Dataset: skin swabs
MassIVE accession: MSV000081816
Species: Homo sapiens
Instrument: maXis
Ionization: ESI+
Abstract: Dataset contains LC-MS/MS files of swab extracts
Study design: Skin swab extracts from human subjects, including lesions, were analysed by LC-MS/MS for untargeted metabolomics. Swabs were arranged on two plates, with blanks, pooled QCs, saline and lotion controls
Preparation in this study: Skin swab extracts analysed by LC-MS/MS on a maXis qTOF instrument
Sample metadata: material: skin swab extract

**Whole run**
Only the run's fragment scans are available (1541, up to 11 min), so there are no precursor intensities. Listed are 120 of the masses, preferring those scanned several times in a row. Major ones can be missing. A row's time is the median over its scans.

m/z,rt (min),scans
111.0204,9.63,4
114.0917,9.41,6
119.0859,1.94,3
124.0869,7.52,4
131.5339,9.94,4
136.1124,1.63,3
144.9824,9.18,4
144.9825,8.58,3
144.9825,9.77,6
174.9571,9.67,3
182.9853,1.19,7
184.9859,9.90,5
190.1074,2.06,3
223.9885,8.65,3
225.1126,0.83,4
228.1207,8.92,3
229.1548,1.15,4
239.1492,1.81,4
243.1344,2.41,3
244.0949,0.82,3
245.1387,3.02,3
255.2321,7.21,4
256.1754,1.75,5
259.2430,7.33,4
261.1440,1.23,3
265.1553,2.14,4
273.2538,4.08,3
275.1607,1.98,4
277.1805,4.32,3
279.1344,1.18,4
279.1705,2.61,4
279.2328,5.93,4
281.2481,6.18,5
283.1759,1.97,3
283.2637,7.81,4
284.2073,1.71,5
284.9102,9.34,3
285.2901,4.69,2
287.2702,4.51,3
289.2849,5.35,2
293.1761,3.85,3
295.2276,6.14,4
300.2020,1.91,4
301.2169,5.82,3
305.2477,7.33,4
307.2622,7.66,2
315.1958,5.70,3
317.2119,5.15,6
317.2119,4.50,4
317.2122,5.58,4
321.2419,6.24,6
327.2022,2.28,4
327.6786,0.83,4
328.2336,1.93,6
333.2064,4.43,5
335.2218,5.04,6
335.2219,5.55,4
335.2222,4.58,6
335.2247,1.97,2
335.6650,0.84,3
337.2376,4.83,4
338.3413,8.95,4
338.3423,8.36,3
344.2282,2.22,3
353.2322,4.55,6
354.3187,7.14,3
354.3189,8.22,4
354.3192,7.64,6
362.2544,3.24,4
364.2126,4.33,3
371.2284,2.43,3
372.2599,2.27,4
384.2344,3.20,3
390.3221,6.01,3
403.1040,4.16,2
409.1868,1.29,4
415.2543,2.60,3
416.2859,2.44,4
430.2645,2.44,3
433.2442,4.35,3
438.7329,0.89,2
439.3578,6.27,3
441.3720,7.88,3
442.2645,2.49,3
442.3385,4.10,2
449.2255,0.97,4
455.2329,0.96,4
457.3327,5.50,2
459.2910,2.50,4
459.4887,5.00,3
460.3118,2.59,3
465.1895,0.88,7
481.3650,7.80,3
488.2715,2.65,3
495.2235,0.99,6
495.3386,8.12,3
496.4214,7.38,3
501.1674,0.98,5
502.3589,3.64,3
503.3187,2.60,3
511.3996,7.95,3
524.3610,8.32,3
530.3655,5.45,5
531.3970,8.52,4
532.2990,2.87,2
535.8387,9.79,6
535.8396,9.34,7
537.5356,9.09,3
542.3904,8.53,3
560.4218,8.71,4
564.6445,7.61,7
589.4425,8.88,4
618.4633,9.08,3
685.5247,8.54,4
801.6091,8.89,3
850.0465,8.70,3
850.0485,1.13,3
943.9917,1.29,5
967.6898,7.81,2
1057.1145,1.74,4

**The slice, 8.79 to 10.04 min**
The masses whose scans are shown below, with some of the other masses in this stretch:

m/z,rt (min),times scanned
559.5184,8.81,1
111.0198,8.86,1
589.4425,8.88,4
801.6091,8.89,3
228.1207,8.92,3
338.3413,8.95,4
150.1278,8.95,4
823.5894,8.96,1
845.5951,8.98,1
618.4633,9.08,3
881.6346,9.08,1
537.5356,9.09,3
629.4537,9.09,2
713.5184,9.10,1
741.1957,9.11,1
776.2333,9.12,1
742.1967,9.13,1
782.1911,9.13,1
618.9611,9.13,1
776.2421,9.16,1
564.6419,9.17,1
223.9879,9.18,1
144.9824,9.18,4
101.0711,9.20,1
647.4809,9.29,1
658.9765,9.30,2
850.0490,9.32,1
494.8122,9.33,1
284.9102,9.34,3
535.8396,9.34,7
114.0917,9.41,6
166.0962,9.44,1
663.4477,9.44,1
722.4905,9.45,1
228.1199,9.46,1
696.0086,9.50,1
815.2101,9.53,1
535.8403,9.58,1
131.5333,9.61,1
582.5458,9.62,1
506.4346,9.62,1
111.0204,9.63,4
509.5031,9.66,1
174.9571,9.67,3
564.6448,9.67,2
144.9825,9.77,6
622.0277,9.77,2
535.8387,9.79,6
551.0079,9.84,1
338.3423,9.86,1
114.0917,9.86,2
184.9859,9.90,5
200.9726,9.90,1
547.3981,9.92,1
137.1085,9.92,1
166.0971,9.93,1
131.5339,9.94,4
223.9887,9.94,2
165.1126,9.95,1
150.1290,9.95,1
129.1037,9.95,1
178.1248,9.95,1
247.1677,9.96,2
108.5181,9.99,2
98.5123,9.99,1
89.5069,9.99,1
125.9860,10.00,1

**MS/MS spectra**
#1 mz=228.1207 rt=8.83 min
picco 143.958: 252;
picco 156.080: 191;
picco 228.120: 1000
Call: The ion is C9H19NNaO4+. This ion alone may not settle the call.

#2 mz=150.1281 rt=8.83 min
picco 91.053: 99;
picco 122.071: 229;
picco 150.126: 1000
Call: Best ion formula, uncertain: C10H16N+. This scan alone may not settle the call.

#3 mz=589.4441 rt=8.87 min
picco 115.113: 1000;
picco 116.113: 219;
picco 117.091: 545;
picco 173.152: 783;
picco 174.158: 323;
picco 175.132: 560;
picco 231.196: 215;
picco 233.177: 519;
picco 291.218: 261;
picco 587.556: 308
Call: Fragments with one fitting formula: 174.158 C8H20N3O+, 115.113 C7H15O+.

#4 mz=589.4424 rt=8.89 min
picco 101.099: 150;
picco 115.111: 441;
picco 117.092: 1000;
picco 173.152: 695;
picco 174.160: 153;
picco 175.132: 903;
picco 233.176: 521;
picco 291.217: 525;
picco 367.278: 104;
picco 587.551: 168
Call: Candidate ion formulas, none certain: C31H61N2O8+ 0.08. Fragments with one fitting formula: 174.160 C8H20N3O+.

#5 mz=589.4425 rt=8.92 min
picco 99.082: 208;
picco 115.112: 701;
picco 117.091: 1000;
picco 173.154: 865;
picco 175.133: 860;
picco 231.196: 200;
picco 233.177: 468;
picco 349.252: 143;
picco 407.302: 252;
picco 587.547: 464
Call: Fragments with one fitting formula: 99.082 C6H11O+.

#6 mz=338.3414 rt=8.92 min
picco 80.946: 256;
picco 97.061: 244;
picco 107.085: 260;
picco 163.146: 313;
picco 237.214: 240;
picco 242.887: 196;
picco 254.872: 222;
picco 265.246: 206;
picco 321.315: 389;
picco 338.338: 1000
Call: Best ion formula, uncertain: C22H44NO+.

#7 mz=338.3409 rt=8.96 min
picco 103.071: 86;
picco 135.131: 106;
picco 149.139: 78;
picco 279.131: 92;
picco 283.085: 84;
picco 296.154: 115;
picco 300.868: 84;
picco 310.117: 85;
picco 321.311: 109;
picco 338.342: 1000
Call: Best ion formula, uncertain: C22H44NO+. This scan alone may not settle the call.

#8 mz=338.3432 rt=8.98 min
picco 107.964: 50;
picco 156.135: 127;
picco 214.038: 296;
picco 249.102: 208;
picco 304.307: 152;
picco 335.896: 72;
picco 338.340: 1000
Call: Best ion formula, uncertain: C22H44NO+. This scan alone may not settle the call.

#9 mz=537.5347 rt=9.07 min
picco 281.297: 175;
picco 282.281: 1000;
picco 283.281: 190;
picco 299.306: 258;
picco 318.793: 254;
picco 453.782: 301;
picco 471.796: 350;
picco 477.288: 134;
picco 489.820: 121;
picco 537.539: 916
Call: Best ion formula, uncertain: C34H69N2O2+.

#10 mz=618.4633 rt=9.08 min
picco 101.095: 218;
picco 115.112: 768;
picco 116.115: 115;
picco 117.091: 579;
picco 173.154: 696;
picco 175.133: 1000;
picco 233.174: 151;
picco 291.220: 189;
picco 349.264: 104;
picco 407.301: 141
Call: No annotation.

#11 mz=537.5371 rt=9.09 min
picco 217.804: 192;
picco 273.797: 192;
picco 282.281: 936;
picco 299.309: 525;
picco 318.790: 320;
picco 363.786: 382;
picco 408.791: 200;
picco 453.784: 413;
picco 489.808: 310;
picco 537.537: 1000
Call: Best ion formula, uncertain: C34H69N2O2+. This scan alone may not settle the call. Some main peaks are unassigned, so the spectrum may be mixed.

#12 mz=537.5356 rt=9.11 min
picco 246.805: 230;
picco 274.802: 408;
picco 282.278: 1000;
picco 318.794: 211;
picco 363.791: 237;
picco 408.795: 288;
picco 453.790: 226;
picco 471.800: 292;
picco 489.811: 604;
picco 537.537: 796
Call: Best ion formula, uncertain: C34H69N2O2+. This scan alone may not settle the call. Some main peaks are unassigned, so the spectrum may be mixed.

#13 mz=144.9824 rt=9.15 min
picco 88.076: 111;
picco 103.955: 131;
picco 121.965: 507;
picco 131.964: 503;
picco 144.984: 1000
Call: Probably not a sample metabolite as such: iron adduct ion, FeC3H7NO2+. Estimated probability 0.95.

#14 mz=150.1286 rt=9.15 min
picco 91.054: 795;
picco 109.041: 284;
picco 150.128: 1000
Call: Best ion formula, uncertain: C10H16N+. This scan alone may not settle the call. Estimated probability 0.89.
Peak assignments:
  m/z 91.054 C7H7+ loss of C3H9N
  m/z 150.128 precursor

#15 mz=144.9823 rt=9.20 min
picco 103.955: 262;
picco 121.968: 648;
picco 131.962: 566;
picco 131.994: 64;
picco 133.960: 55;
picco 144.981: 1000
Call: Probably not a sample metabolite as such: iron adduct ion, FeC3H7NO2+. Estimated probability 0.95.

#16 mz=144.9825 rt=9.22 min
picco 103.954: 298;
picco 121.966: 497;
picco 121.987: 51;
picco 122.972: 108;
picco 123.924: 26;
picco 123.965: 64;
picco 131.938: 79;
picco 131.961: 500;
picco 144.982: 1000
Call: Reads as inorganic or metal-containing ion. Estimated probability 0.80.

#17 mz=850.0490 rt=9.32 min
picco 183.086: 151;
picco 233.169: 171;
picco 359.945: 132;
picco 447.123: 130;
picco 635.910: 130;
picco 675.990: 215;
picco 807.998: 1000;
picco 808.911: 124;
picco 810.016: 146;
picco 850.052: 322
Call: Precursor loses C3H6 to 807.998.

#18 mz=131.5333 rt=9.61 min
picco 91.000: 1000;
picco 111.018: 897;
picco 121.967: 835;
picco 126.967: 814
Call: Reads as inorganic or metal-containing ion. This scan alone may not settle the call. Estimated probability 0.73.

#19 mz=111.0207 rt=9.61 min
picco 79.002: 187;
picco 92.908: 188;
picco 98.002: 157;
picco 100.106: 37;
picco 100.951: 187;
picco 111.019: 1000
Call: Best ion formula, uncertain: C2H8O3P+.

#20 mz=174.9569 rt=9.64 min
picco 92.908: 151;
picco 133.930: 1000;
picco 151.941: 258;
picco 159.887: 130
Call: Reads as inorganic or metal-containing ion. Estimated probability 0.80.

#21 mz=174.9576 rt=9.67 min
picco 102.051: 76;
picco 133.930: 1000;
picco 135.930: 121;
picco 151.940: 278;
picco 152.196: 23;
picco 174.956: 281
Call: Reads as inorganic or metal-containing ion. This scan alone may not settle the call. Estimated probability 0.78.

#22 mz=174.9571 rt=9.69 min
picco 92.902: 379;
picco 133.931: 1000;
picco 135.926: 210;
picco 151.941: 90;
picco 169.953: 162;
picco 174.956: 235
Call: Reads as inorganic or metal-containing ion. Estimated probability 0.80.

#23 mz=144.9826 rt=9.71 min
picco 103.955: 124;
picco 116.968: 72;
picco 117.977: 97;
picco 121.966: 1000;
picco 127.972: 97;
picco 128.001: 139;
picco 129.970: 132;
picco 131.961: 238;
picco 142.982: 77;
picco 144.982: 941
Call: Reads as inorganic or metal-containing ion. Estimated probability 0.80.

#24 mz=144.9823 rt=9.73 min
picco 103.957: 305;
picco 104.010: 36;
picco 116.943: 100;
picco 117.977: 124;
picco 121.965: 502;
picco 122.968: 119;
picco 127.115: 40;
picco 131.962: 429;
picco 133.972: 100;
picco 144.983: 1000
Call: Reads as inorganic or metal-containing ion. Estimated probability 0.80.

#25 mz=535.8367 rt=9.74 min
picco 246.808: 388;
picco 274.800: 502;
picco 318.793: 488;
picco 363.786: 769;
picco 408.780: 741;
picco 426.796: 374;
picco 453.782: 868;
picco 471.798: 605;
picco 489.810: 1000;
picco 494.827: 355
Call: No confident match or formula.

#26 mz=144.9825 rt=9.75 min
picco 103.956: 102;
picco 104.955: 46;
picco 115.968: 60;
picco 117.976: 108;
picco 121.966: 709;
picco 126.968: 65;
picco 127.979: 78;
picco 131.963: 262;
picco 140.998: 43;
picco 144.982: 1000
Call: Reads as inorganic or metal-containing ion. Estimated probability 0.80.

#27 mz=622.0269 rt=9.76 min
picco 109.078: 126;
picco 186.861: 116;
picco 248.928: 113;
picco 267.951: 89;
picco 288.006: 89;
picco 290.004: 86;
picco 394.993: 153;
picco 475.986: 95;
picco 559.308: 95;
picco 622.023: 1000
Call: Fragments with one fitting formula: 109.078 C6H9N2+.

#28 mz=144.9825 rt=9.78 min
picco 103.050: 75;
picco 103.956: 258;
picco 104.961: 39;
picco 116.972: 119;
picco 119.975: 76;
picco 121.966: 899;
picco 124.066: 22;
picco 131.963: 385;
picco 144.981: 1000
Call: Best ion formula, uncertain: C5H2N2NaS+. This scan alone may not settle the call. Some main peaks are unassigned, so the spectrum may be mixed.

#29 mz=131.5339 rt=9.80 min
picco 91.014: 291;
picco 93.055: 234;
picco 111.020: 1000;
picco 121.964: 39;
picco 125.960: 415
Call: Reads as inorganic or metal-containing ion. This scan alone may not settle the call. Estimated probability 0.77.

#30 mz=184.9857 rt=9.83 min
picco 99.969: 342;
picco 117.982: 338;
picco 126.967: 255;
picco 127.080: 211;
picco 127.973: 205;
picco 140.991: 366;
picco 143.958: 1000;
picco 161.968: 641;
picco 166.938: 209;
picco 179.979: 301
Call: Reads as inorganic or metal-containing ion. This scan alone may not settle the call. Estimated probability 0.78.

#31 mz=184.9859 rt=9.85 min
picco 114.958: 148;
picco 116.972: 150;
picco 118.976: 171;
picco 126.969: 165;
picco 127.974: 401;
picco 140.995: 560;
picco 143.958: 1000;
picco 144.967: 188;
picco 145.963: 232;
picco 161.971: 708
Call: Reads as inorganic or metal-containing ion. This scan alone may not settle the call. Estimated probability 0.78.

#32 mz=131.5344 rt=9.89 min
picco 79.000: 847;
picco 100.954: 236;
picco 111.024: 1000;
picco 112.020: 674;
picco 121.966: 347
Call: Reads as inorganic or metal-containing ion. This scan alone may not settle the call. Estimated probability 0.70.

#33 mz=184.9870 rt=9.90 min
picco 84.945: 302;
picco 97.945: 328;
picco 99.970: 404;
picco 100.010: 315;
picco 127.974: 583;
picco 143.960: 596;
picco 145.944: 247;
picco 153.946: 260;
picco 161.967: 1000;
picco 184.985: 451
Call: Reads as inorganic or metal-containing ion. This scan alone may not settle the call. Estimated probability 0.77.

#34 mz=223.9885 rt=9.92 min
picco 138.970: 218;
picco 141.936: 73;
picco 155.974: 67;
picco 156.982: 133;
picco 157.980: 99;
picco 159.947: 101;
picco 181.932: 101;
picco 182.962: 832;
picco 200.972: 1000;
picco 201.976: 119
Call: Reads as inorganic or metal-containing ion. Estimated probability 0.80.

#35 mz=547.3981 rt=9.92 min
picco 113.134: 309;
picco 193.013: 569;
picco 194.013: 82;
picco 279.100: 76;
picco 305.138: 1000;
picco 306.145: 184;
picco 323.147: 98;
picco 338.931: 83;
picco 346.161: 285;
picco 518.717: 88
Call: Tentatively Tris(2-ethylhexyl)trimellitate, CCCCC(CC)COC(=O)c1ccc(C(=O)OCC(CC)CCCC)c(C(=O)OCC(CC)CCCC)c1 or a related isomer (C33H54O6, [M+H]+). Estimated probability 0.58. Class: Benzene and substituted derivatives.
Possible structures for C33H54O6 [M+H]+ (probability):
  Tris(2-ethylhexyl)trimellitate, CCCCC(CC)COC(=O)c1ccc(C(=O)OCC(CC)CCCC)c(C(=O)OCC(CC)CCCC)c1 21%
  trioctyl benzene-1,2,4-tricarboxylate, CCCCCCCCOC(=O)c1ccc(C(=O)OCCCCCCCC)c(C(=O)OCCCCCCCC)c1 16%
  not listed 63%
Peak assignments:
  m/z 113.134 C8H17+
  m/z 193.013 C9H5O5+
  m/z 305.138 C17H21O5+
  m/z 323.147 C17H23O6+

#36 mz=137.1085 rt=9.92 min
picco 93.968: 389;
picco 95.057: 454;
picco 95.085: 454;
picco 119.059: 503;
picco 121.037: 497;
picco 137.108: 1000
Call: Best ion formula, uncertain: C8H13N2+. This scan alone may not settle the call.

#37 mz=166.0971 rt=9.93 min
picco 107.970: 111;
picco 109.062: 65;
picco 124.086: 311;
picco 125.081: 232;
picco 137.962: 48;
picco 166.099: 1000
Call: Best ion formula, uncertain: C8H12N3O+.

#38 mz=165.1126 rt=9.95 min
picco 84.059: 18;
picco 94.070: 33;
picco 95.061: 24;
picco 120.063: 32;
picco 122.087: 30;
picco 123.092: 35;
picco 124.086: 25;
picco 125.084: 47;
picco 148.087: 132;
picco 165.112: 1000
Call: Best ion formula, uncertain: C8H13N4+. Estimated probability 0.64.
Peak assignments:
  m/z 95.061 C5H7N2+ loss of C3H6N2
  m/z 123.092 C7H11N2+ loss of CH2N2
  m/z 124.086 C6H10N3+ loss of C2H3N
  m/z 125.084 C5H9N4+ loss of C3H4
  m/z 148.087 C8H10N3+ loss of NH3
  m/z 165.112 precursor

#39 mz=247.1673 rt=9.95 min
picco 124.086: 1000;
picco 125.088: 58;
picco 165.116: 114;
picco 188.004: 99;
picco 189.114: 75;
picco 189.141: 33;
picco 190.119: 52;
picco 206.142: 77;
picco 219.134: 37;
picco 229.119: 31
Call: Best ion formula, uncertain: C12H19N6+. Estimated probability 0.74.
Peak assignments:
  m/z 124.086 C6H10N3+
  m/z 165.116 C8H13N4+ loss of C4H6N2
  m/z 189.114 C10H13N4+ loss of C2H6N2
  m/z 206.142 C10H16N5+ loss of C2H3N

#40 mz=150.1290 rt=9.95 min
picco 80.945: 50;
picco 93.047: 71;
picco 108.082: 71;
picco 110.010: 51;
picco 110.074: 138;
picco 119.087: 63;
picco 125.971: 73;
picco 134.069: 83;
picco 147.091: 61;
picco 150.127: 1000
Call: Best ion formula, uncertain: C10H16N+. This scan alone may not settle the call.

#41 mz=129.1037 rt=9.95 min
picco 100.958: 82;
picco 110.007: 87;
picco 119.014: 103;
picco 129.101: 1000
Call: Best ion formula, uncertain: C6H13N2O+. This scan alone may not settle the call.

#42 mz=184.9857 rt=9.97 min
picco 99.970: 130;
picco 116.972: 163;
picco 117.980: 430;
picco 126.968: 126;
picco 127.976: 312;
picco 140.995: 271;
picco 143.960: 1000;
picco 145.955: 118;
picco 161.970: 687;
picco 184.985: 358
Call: Reads as inorganic or metal-containing ion. Estimated probability 0.80.

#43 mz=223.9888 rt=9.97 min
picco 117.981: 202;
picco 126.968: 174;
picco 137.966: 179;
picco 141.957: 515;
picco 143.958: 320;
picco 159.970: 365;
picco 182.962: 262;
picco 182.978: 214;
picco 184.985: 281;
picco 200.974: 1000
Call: Reads as inorganic or metal-containing ion. This scan alone may not settle the call. Estimated probability 0.78.

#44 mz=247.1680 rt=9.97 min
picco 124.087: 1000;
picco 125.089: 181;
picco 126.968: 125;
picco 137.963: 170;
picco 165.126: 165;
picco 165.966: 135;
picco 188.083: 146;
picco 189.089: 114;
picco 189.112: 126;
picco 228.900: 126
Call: The ion is C12H19N6+. This scan alone may not settle the call.

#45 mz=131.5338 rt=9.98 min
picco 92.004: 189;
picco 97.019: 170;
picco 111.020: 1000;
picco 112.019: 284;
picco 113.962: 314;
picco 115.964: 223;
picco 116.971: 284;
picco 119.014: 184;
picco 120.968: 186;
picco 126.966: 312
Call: Reads as inorganic or metal-containing ion. This scan alone may not settle the call. Estimated probability 0.74.

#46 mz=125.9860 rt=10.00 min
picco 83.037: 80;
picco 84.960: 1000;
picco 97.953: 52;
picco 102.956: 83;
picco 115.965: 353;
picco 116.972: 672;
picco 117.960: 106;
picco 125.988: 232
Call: Reads as inorganic or metal-containing ion. Estimated probability 0.80.

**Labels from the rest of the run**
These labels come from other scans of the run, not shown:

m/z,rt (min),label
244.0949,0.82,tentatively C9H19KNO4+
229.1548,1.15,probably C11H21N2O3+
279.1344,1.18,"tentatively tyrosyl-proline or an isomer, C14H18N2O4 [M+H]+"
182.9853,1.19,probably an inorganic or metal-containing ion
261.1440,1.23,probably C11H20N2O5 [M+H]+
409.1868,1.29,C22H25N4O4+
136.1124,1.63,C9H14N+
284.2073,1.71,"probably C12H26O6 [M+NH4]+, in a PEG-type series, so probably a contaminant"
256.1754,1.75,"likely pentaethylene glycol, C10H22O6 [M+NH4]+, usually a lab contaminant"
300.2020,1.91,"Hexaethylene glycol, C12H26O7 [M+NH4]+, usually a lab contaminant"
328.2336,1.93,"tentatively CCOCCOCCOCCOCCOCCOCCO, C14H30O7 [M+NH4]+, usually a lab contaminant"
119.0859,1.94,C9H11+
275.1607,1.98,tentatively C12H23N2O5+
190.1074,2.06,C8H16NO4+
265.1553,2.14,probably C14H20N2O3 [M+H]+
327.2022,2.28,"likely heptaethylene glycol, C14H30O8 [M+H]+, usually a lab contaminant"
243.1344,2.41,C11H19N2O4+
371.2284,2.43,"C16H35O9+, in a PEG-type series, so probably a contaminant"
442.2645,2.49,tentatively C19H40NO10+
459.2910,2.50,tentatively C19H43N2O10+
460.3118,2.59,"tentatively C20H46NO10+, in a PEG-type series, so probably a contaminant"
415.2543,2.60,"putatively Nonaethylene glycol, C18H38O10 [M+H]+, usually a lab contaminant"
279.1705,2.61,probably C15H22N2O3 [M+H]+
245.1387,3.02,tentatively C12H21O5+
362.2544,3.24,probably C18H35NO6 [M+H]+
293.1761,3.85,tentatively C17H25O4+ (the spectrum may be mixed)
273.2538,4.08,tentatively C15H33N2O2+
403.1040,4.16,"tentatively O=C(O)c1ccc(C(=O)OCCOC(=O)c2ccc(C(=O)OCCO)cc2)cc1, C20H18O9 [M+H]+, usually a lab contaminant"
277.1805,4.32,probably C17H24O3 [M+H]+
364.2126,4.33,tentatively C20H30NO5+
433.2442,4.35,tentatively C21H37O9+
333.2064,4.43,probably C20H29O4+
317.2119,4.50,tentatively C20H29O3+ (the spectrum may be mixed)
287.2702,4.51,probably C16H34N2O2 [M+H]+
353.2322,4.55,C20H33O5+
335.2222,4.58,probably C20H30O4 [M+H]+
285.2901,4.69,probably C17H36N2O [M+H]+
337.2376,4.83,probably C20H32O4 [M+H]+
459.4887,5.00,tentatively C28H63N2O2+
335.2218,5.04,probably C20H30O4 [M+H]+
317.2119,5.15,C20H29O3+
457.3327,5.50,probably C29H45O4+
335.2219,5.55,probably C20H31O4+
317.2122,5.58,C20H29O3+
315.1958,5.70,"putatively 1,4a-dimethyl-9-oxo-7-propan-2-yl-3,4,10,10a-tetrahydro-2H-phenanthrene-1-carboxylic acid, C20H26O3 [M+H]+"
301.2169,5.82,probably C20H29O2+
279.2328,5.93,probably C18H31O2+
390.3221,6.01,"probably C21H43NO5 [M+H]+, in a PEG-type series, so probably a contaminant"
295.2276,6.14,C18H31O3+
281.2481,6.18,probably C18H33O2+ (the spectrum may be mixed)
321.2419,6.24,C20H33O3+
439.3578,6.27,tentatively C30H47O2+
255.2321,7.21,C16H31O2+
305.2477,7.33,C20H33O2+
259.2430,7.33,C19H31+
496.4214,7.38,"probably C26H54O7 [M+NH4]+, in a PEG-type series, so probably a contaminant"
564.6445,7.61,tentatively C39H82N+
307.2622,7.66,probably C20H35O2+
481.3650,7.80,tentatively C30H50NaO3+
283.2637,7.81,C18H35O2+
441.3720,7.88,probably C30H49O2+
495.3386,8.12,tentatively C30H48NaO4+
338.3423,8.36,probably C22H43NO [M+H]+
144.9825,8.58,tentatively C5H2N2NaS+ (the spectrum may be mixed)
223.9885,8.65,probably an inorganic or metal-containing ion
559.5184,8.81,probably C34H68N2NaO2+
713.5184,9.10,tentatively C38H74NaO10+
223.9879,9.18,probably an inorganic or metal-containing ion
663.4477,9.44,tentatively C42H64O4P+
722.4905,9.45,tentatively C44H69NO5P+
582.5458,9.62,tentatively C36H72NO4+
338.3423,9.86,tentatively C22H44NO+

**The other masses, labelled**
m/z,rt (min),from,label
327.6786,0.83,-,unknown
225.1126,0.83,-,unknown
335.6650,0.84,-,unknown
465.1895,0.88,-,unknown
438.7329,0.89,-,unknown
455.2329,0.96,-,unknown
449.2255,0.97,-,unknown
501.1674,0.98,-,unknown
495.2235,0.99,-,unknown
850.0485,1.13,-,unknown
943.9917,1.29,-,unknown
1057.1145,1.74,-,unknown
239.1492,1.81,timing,"probably [M+H]+ of the molecule that gives 256.1754 (likely pentaethylene glycol), usually a lab contaminant"
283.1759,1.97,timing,"probably [M+H]+ of the molecule that gives 300.2020 (Hexaethylene glycol), usually a lab contaminant"
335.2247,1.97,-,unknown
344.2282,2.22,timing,"probably [M+NH4]+ of the molecule that gives 327.2022 (likely heptaethylene glycol), usually a lab contaminant"
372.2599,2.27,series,"probably a PEG-type polymer or detergent, one of a series 44.026 Da apart in neutral mass"
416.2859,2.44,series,"probably a PEG-type polymer or detergent, one of a series 44.026 Da apart in neutral mass"
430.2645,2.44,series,"probably a PEG-type polymer or detergent, one of a series 44.026 Da apart in neutral mass"
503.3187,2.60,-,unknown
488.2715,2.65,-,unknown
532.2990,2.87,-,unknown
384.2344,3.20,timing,probably [M+Na]+ of the molecule that gives 362.2544 (C18H35NO6)
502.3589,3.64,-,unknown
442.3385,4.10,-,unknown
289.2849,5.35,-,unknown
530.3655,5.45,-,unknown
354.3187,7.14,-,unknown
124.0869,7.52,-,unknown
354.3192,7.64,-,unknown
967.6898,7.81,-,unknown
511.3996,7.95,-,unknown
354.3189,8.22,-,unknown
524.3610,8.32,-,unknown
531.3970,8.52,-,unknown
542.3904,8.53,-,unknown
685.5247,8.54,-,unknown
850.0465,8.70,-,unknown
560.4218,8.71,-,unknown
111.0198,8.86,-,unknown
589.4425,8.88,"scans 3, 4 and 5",unknown
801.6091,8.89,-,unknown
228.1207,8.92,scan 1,probably C9H19NNaO4+
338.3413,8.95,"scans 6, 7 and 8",tentatively C22H44NO+
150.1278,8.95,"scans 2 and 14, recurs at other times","tentatively C10H16N+ (perhaps background, or a peak's tail)"
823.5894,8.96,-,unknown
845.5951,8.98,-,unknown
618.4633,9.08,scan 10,unknown
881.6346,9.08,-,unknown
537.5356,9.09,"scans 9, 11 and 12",tentatively C34H69N2O2+
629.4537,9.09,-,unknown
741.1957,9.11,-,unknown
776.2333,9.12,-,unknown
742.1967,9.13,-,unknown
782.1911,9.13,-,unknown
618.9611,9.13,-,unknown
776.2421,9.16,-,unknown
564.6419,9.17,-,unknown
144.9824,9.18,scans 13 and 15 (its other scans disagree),probably an iron adduct ion
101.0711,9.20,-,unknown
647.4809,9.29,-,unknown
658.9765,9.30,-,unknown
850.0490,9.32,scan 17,unknown
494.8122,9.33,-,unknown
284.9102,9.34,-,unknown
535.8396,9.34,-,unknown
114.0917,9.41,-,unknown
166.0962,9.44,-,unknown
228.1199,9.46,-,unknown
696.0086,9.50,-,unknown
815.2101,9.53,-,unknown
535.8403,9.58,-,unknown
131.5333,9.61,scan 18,probably an inorganic or metal-containing ion
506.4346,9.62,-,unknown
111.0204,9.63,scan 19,tentatively C2H8O3P+
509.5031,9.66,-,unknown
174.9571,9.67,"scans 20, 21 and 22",probably an inorganic or metal-containing ion
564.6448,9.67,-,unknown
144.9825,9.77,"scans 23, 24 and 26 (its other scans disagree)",probably an inorganic or metal-containing ion
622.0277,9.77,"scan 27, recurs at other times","unknown (perhaps background, or a peak's tail)"
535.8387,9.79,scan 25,unknown
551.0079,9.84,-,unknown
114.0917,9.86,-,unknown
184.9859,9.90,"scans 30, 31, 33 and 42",probably an inorganic or metal-containing ion
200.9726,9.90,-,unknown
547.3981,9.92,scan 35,"tentatively Tris(2-ethylhexyl)trimellitate or an isomer, C33H54O6 [M+H]+, usually a lab contaminant"
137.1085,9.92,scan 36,tentatively C8H13N2+
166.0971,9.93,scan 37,tentatively C8H12N3O+
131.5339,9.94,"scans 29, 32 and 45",probably an inorganic or metal-containing ion
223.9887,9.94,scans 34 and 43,probably an inorganic or metal-containing ion
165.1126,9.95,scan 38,tentatively C8H13N4+
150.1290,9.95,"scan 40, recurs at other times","tentatively C10H16N+ (perhaps background, or a peak's tail)"
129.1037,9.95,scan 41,tentatively C6H13N2O+
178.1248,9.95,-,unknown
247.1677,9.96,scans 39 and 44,tentatively C12H19N6+
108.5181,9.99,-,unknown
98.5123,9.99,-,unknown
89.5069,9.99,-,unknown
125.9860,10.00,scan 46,probably an inorganic or metal-containing ion

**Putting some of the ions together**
- At 1.75 min, 2 masses probably come from one molecule, likely pentaethylene glycol (C10H22O6), usually a lab contaminant: 256.1754 [M+NH4]+ and 239.1492 [M+H]+.
- At 1.91 min, 2 masses probably come from one molecule, Hexaethylene glycol (C12H26O7), usually a lab contaminant: 300.2020 [M+NH4]+ and 283.1759 [M+H]+.
- At 2.28 min, 2 masses probably come from one molecule, likely heptaethylene glycol (C14H30O8), usually a lab contaminant: 327.2022 [M+H]+ and 344.2282 [M+NH4]+.
- At 3.24 min, 2 masses probably come from one molecule, C18H35NO6: 362.2544 [M+H]+ and 384.2344 [M+Na]+.